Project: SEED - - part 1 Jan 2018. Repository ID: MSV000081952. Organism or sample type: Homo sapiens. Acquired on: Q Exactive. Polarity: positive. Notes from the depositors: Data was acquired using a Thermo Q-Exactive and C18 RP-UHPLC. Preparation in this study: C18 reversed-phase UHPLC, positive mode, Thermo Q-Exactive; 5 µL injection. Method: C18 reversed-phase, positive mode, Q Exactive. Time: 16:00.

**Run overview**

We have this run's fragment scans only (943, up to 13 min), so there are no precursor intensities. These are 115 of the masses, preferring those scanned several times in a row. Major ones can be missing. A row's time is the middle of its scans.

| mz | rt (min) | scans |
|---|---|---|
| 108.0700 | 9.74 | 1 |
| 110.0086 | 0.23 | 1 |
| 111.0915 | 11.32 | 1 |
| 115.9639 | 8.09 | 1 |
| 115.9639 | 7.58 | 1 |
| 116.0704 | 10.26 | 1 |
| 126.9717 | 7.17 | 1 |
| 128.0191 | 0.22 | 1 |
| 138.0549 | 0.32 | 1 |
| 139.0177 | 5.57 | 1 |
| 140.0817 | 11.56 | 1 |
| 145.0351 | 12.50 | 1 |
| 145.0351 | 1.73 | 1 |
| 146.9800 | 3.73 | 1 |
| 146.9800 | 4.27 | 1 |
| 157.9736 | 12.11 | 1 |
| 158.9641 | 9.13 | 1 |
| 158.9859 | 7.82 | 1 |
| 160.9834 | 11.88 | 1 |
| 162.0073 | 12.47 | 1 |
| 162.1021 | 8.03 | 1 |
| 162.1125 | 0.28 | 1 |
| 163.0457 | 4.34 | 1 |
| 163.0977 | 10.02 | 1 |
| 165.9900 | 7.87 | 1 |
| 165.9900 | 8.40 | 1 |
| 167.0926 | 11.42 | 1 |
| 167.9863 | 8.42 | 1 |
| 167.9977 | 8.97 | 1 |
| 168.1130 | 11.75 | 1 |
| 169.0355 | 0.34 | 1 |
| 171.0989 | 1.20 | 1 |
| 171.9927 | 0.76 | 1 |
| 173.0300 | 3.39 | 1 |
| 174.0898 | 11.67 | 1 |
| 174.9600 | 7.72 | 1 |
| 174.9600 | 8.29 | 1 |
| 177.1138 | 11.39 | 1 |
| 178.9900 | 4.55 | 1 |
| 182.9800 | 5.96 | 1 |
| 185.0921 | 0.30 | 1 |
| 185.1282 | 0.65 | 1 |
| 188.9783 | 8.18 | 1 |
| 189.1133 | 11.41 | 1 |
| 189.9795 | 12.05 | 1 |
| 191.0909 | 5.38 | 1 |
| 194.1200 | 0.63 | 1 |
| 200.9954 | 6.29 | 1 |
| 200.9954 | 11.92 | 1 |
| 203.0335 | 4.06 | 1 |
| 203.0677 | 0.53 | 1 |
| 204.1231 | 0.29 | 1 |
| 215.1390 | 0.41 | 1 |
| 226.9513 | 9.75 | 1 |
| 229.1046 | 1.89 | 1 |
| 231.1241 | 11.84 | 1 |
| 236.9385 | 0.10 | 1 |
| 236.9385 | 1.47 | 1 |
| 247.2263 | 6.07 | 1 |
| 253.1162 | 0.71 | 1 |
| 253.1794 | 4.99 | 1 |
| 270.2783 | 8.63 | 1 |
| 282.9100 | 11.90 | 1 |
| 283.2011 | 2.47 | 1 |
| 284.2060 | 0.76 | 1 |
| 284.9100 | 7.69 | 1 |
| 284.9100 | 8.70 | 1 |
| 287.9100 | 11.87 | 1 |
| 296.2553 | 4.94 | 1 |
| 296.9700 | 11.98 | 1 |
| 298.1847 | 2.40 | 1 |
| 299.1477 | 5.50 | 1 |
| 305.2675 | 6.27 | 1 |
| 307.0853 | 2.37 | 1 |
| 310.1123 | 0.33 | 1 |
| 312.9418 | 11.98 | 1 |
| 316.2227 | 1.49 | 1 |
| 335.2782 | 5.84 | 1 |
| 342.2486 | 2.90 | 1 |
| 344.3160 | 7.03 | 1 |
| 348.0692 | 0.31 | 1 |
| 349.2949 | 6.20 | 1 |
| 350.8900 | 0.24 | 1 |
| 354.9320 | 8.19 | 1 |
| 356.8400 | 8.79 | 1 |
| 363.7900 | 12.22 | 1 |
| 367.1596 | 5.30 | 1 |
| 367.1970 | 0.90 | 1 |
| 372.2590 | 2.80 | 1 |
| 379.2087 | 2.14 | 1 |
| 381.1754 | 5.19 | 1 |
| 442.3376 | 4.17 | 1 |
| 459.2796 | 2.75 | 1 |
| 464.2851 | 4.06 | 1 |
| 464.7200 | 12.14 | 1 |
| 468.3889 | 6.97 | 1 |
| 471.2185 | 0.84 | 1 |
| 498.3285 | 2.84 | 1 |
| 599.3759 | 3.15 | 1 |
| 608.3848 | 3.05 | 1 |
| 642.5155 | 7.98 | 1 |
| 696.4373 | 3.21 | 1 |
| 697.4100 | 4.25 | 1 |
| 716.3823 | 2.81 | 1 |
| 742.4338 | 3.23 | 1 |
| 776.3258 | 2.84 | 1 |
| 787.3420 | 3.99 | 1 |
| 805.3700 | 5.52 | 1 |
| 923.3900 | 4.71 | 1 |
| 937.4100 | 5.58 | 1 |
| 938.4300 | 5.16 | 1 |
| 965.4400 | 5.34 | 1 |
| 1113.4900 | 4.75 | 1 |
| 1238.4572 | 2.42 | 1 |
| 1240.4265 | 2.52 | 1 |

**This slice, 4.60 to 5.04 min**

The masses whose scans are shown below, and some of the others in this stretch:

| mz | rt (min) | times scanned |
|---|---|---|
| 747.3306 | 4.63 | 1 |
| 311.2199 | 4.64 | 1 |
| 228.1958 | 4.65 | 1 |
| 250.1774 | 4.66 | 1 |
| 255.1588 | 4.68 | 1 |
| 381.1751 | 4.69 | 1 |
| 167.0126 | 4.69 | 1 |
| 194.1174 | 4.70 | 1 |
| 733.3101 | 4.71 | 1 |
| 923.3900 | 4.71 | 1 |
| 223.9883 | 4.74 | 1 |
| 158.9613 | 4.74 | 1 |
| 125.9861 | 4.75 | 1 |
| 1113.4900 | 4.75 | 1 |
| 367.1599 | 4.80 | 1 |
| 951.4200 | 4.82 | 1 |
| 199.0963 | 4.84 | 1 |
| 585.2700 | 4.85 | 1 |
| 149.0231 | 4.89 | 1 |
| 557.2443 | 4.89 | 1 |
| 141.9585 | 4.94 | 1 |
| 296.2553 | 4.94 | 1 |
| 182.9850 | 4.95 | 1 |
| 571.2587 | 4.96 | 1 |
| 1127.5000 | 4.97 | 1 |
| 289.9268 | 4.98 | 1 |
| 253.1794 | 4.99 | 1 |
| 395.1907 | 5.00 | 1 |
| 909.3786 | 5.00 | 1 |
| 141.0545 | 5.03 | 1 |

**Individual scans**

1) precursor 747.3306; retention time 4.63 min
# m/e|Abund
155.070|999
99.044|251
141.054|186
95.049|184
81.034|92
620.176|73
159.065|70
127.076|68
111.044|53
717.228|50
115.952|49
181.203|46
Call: Low-mass fragments fit 155.070 C8H11O3+, 127.076 C7H11O2+, 111.044 C6H7O2+, 81.034 C5H5O+. Formula candidates: C49H47O7+ 0.38. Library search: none.

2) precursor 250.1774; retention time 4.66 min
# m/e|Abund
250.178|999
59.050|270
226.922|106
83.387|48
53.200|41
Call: Likely formula C13H25NO2 ([M+Na]+, ion C13H25NNaO2+). This ion alone may not settle the call. Confidence 0.80.
Peak formulas, by exact mass:
59.050: C3H7O+ (loss of C10H18NNaO)
250.178: precursor

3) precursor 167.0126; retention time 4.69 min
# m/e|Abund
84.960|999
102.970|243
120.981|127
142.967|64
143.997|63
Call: Reads as calcium adduct ion (CaC5H7N2O2+). Confidence 0.86.

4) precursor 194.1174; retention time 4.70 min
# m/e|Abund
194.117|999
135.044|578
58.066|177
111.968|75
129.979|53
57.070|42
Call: [M]+ of C11H16NO2; best candidate, uncertain: (4-carboxyphenyl)methyl-trimethylazanium, C[N+](C)(C)Cc1ccc(C(=O)O)cc1. Confidence 0.56.
Chance of each structure for C11H16NO2 [M]+:
(4-carboxyphenyl)methyl-trimethylazanium, C[N+](C)(C)Cc1ccc(C(=O)O)cc1, p=0.56
(3-carboxyphenyl)methyl-trimethylazanium, C[N+](C)(C)Cc1cccc(C(=O)O)c1, p=0.06
not listed, p=0.38
Peak formulas, by exact mass:
57.070: C4H9+ (loss of C7H7NO2)
58.066: C3H8N+ (loss of C8H8O2)
135.044: C8H7O2+ (loss of C3H9N)
194.117: precursor

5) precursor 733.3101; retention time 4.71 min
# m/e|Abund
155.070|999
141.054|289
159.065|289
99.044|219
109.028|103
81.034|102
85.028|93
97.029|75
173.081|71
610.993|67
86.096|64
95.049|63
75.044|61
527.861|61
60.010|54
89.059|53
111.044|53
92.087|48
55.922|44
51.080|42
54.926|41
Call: Low-mass fragments fit 111.044 C6H7O2+, 99.044 C5H7O2+, 97.029 C5H5O2+, 89.059 C4H9O2+, 86.096 C5H12N+, 85.028 C4H5O2+, 81.034 C5H5O+, 75.044 C3H7O2+. No formula scored well. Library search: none.

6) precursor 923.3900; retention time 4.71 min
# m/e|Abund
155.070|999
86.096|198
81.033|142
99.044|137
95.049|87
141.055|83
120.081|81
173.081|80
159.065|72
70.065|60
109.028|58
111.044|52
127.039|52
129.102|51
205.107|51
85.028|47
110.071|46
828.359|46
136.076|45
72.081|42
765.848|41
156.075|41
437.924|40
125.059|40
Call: Low-mass fragments fit 120.081 C8H10N+, 99.044 C5H7O2+, 86.096 C5H12N+, 70.065 C4H8N+. Often a marker: 86.096 (leucine or isoleucine immonium); isomers are possible. No formula scored well. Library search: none.

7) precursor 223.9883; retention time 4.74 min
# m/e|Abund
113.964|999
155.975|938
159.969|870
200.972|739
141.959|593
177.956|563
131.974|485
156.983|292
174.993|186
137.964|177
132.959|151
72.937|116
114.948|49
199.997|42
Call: Reads as inorganic or metal-containing ion. Confidence 0.80.

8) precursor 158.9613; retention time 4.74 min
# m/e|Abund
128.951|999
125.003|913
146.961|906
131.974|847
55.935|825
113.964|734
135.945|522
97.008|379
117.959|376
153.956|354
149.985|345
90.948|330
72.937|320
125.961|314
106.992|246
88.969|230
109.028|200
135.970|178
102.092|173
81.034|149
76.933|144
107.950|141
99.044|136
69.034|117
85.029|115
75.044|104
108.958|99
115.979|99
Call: Reads as salt cluster ion. Confidence 0.80.

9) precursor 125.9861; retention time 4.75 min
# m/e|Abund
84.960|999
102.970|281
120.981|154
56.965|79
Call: Reads as calcium adduct ion (CaC3H4NO2+). Confidence 0.65.

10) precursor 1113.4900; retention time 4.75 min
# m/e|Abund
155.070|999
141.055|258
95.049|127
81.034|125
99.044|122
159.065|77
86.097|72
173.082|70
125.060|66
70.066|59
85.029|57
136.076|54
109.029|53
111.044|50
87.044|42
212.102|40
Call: Low-mass fragments fit 155.070 C8H11O3+, 141.055 C7H9O3+, 136.076 C8H10NO+, 125.060 C7H9O2+, 109.029 C6H5O2+, 95.049 C6H7O+, 86.097 C5H12N+, 85.029 C4H5O2+, 81.034 C5H5O+, 70.066 C4H8N+. No formula scored well. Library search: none.

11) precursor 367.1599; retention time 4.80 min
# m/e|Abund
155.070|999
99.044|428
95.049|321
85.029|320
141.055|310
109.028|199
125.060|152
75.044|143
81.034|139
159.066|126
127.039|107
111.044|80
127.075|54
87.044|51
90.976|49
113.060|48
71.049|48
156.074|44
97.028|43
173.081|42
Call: Tentative composition C15H27O10+. Confidence 0.88.
Peak formulas, by exact mass:
71.049: C4H7O+
75.044: C3H7O2+
81.034: C5H5O+
85.029: C4H5O2+
87.044: C4H7O2+
95.049: C6H7O+
97.028: C5H5O2+
99.044: C5H7O2+
109.028: C6H5O2+
111.044: C6H7O2+
113.060: C6H9O2+
125.060: C7H9O2+
127.039: C6H7O3+
127.075: C7H11O2+
141.055: C7H9O3+
155.070: C8H11O3+
159.066: C7H11O4+
173.081: C8H13O4+ (loss of C7H14O6)

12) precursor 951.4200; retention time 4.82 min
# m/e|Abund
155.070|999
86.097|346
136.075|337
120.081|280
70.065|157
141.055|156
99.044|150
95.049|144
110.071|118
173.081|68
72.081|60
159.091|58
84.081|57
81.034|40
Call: Low-mass fragments fit 159.091 C10H11N2+, 155.070 C8H11O3+, 141.055 C7H9O3+, 120.081 C8H10N+, 95.049 C6H7O+, 86.097 C5H12N+, 84.081 C5H10N+, 72.081 C4H10N+, 70.065 C4H8N+. Often a marker: 120.081 (phenylalanine immonium), 86.097 (leucine or isoleucine immonium), 70.065 (proline immonium); isomers are possible. No formula scored well. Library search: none.

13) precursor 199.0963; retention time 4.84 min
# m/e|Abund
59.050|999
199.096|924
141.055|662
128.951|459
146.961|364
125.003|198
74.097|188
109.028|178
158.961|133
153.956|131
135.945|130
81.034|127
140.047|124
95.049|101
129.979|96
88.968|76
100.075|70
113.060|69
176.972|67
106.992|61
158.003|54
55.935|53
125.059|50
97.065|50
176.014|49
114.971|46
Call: Likely formula C10H14O4 ([M+H]+, ion C10H15O4+). A better scan would help confirm this. Confidence 0.74.
Peak formulas, by exact mass:
59.050: C3H7O+ (loss of C7H8O3)
81.034: C5H5O+ (loss of C5H10O3)
95.049: C6H7O+ (loss of C4H8O3)
97.065: C6H9O+ (loss of C4H6O3)
109.028: C6H5O2+ (loss of C4H10O2)
113.060: C6H9O2+ (loss of C4H6O2)
125.059: C7H9O2+ (loss of C3H6O2)
140.047: C7H8O3+•
141.055: C7H9O3+ (loss of C3H6O)
199.096: precursor

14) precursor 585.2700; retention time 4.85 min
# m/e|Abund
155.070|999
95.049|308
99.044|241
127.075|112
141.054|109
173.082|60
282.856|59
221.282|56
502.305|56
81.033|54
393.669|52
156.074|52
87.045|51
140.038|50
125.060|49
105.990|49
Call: Low-mass fragments fit 99.044 C5H7O2+, 87.045 C4H7O2+. No formula scored well. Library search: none.

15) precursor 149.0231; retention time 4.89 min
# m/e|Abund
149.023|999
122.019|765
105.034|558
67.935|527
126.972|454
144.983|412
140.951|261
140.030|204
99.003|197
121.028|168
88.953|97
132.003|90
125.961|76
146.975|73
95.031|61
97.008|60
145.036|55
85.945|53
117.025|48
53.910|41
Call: Tentative composition C8H5O3+. A better scan would help confirm this.

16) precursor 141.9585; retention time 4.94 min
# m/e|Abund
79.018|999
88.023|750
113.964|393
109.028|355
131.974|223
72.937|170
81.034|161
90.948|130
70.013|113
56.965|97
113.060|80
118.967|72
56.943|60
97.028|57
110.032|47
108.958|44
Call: Reads as inorganic or metal-containing ion. Confidence 0.80.

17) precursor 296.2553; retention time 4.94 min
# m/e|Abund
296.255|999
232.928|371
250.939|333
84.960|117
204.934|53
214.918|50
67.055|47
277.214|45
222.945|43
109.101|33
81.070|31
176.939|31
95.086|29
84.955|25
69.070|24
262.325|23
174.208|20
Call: Reads as inorganic or metal-containing ion. Confidence 0.80.

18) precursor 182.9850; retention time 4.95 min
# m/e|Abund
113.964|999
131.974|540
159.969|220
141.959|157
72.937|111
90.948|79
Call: Reads as inorganic or metal-containing ion. Confidence 0.80.

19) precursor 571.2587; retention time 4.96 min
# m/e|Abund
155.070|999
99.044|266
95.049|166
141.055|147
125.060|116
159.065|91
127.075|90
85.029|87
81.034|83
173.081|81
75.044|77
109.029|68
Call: Tentative composition C24H43O15+. Confidence 0.82.
Peak formulas, by exact mass:
75.044: C3H7O2+
81.034: C5H5O+
85.029: C4H5O2+
95.049: C6H7O+
99.044: C5H7O2+
109.029: C6H5O2+
125.060: C7H9O2+
127.075: C7H11O2+
141.055: C7H9O3+
155.070: C8H11O3+
159.065: C7H11O4+
173.081: C8H13O4+

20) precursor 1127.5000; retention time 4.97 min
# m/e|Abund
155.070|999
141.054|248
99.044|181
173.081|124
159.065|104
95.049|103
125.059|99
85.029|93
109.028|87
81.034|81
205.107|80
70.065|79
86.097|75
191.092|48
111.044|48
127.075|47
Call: Low-mass fragments fit 155.070 C8H11O3+, 86.097 C5H12N+, 85.029 C4H5O2+, 81.034 C5H5O+, 70.065 C4H8N+. No formula scored well. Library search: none.

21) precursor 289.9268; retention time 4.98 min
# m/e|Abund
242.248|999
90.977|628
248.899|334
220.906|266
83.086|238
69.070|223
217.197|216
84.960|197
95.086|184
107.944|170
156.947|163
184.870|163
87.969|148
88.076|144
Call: Low-mass fragments fit 88.076 C4H10NO+, 83.086 C6H11+, 69.070 C5H9+. No formula scored well. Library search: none.

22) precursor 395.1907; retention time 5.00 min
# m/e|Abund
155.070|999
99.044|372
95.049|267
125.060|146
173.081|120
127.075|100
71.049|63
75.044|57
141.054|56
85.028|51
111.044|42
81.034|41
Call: Likely formula C17H30O10 ([M+H]+, ion C17H31O10+). Confidence 0.80.
Chance of each structure for C17H30O10 [M+H]+:
COCC1OC(OC2C3COC(O3)C(OC)C2OC)C(OC)C(OC)C1O (in silico), p=0.10
COCC1OC(OC2C3COC(O3)C(O)C2OC)C(OC)C(OC)C1OC (in silico), p=0.03
COCC1OC(OC2C=C(OC)C(O)OC2CO)C(OC)C(OC)C1OC, p=0.03
COCC1OC(OC2C3COC(O3)C(OC)C2OC)C(O)C(OC)C1OC (in silico), p=0.03
not listed, p=0.81
Peak formulas, by exact mass:
71.049: C4H7O+
75.044: C3H7O2+
81.034: C5H5O+
85.028: C4H5O2+
95.049: C6H7O+
99.044: C5H7O2+
111.044: C6H7O2+
125.060: C7H9O2+
127.075: C7H11O2+
141.054: C7H9O3+
155.070: C8H11O3+
173.081: C8H13O4+

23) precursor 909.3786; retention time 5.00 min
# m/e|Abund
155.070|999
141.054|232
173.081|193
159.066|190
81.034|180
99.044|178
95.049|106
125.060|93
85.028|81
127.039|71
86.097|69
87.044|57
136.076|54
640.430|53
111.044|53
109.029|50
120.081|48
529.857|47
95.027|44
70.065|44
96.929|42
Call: Low-mass fragments fit 136.076 C8H10NO+, 109.029 C6H5O2+, 87.044 C4H7O2+, 86.097 C5H12N+, 85.028 C4H5O2+, 81.034 C5H5O+. No formula scored well. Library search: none.

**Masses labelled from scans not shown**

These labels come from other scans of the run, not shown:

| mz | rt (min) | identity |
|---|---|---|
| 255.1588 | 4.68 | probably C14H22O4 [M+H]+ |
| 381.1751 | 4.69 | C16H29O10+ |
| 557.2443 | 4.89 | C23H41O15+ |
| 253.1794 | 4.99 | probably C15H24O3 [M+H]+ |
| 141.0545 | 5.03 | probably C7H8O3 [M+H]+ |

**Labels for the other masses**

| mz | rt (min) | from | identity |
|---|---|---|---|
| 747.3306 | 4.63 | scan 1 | unassigned |
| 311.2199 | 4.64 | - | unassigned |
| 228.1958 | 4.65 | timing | probably [M+H]+ of the molecule that gives 250.1774 (C13H25NO2) |
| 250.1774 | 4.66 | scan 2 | probably C13H25NO2 [M+Na]+ |
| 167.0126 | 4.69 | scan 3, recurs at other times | probably a calcium adduct ion (perhaps background, or a peak's tail) |
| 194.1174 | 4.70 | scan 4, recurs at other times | tentatively (4-carboxyphenyl)methyl-trimethylazanium, C11H16NO2 [M]+, usually a lab contaminant (perhaps background, or a peak's tail) |
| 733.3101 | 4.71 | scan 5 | unassigned |
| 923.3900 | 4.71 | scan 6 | unassigned |
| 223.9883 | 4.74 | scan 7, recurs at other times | probably an inorganic or metal-containing ion (perhaps background, or a peak's tail) |
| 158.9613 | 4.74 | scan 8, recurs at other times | probably a salt cluster ion (perhaps background, or a peak's tail) |
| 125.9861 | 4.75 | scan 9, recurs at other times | probably a calcium adduct ion (perhaps background, or a peak's tail) |
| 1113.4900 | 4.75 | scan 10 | unassigned |
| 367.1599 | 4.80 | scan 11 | tentatively C15H27O10+ |
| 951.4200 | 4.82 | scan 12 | unassigned |
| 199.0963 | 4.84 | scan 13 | probably C10H14O4 [M+H]+ |
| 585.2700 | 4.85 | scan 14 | unassigned |
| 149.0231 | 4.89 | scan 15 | tentatively C8H5O3+ |
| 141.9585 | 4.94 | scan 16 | probably an inorganic or metal-containing ion |
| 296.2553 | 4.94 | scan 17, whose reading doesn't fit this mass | unassigned |
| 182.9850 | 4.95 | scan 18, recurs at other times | probably an inorganic or metal-containing ion (perhaps background, or a peak's tail) |
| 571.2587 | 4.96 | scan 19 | tentatively C24H43O15+ |
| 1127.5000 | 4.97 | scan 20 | unassigned |
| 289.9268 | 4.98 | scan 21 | unassigned |
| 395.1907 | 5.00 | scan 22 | probably C17H30O10 [M+H]+ |
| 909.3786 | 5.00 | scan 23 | unassigned |

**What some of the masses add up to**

- At 4.66 min, 2 masses probably come from one molecule, C13H25NO2: 250.1774 [M+Na]+ and 228.1958 [M+H]+.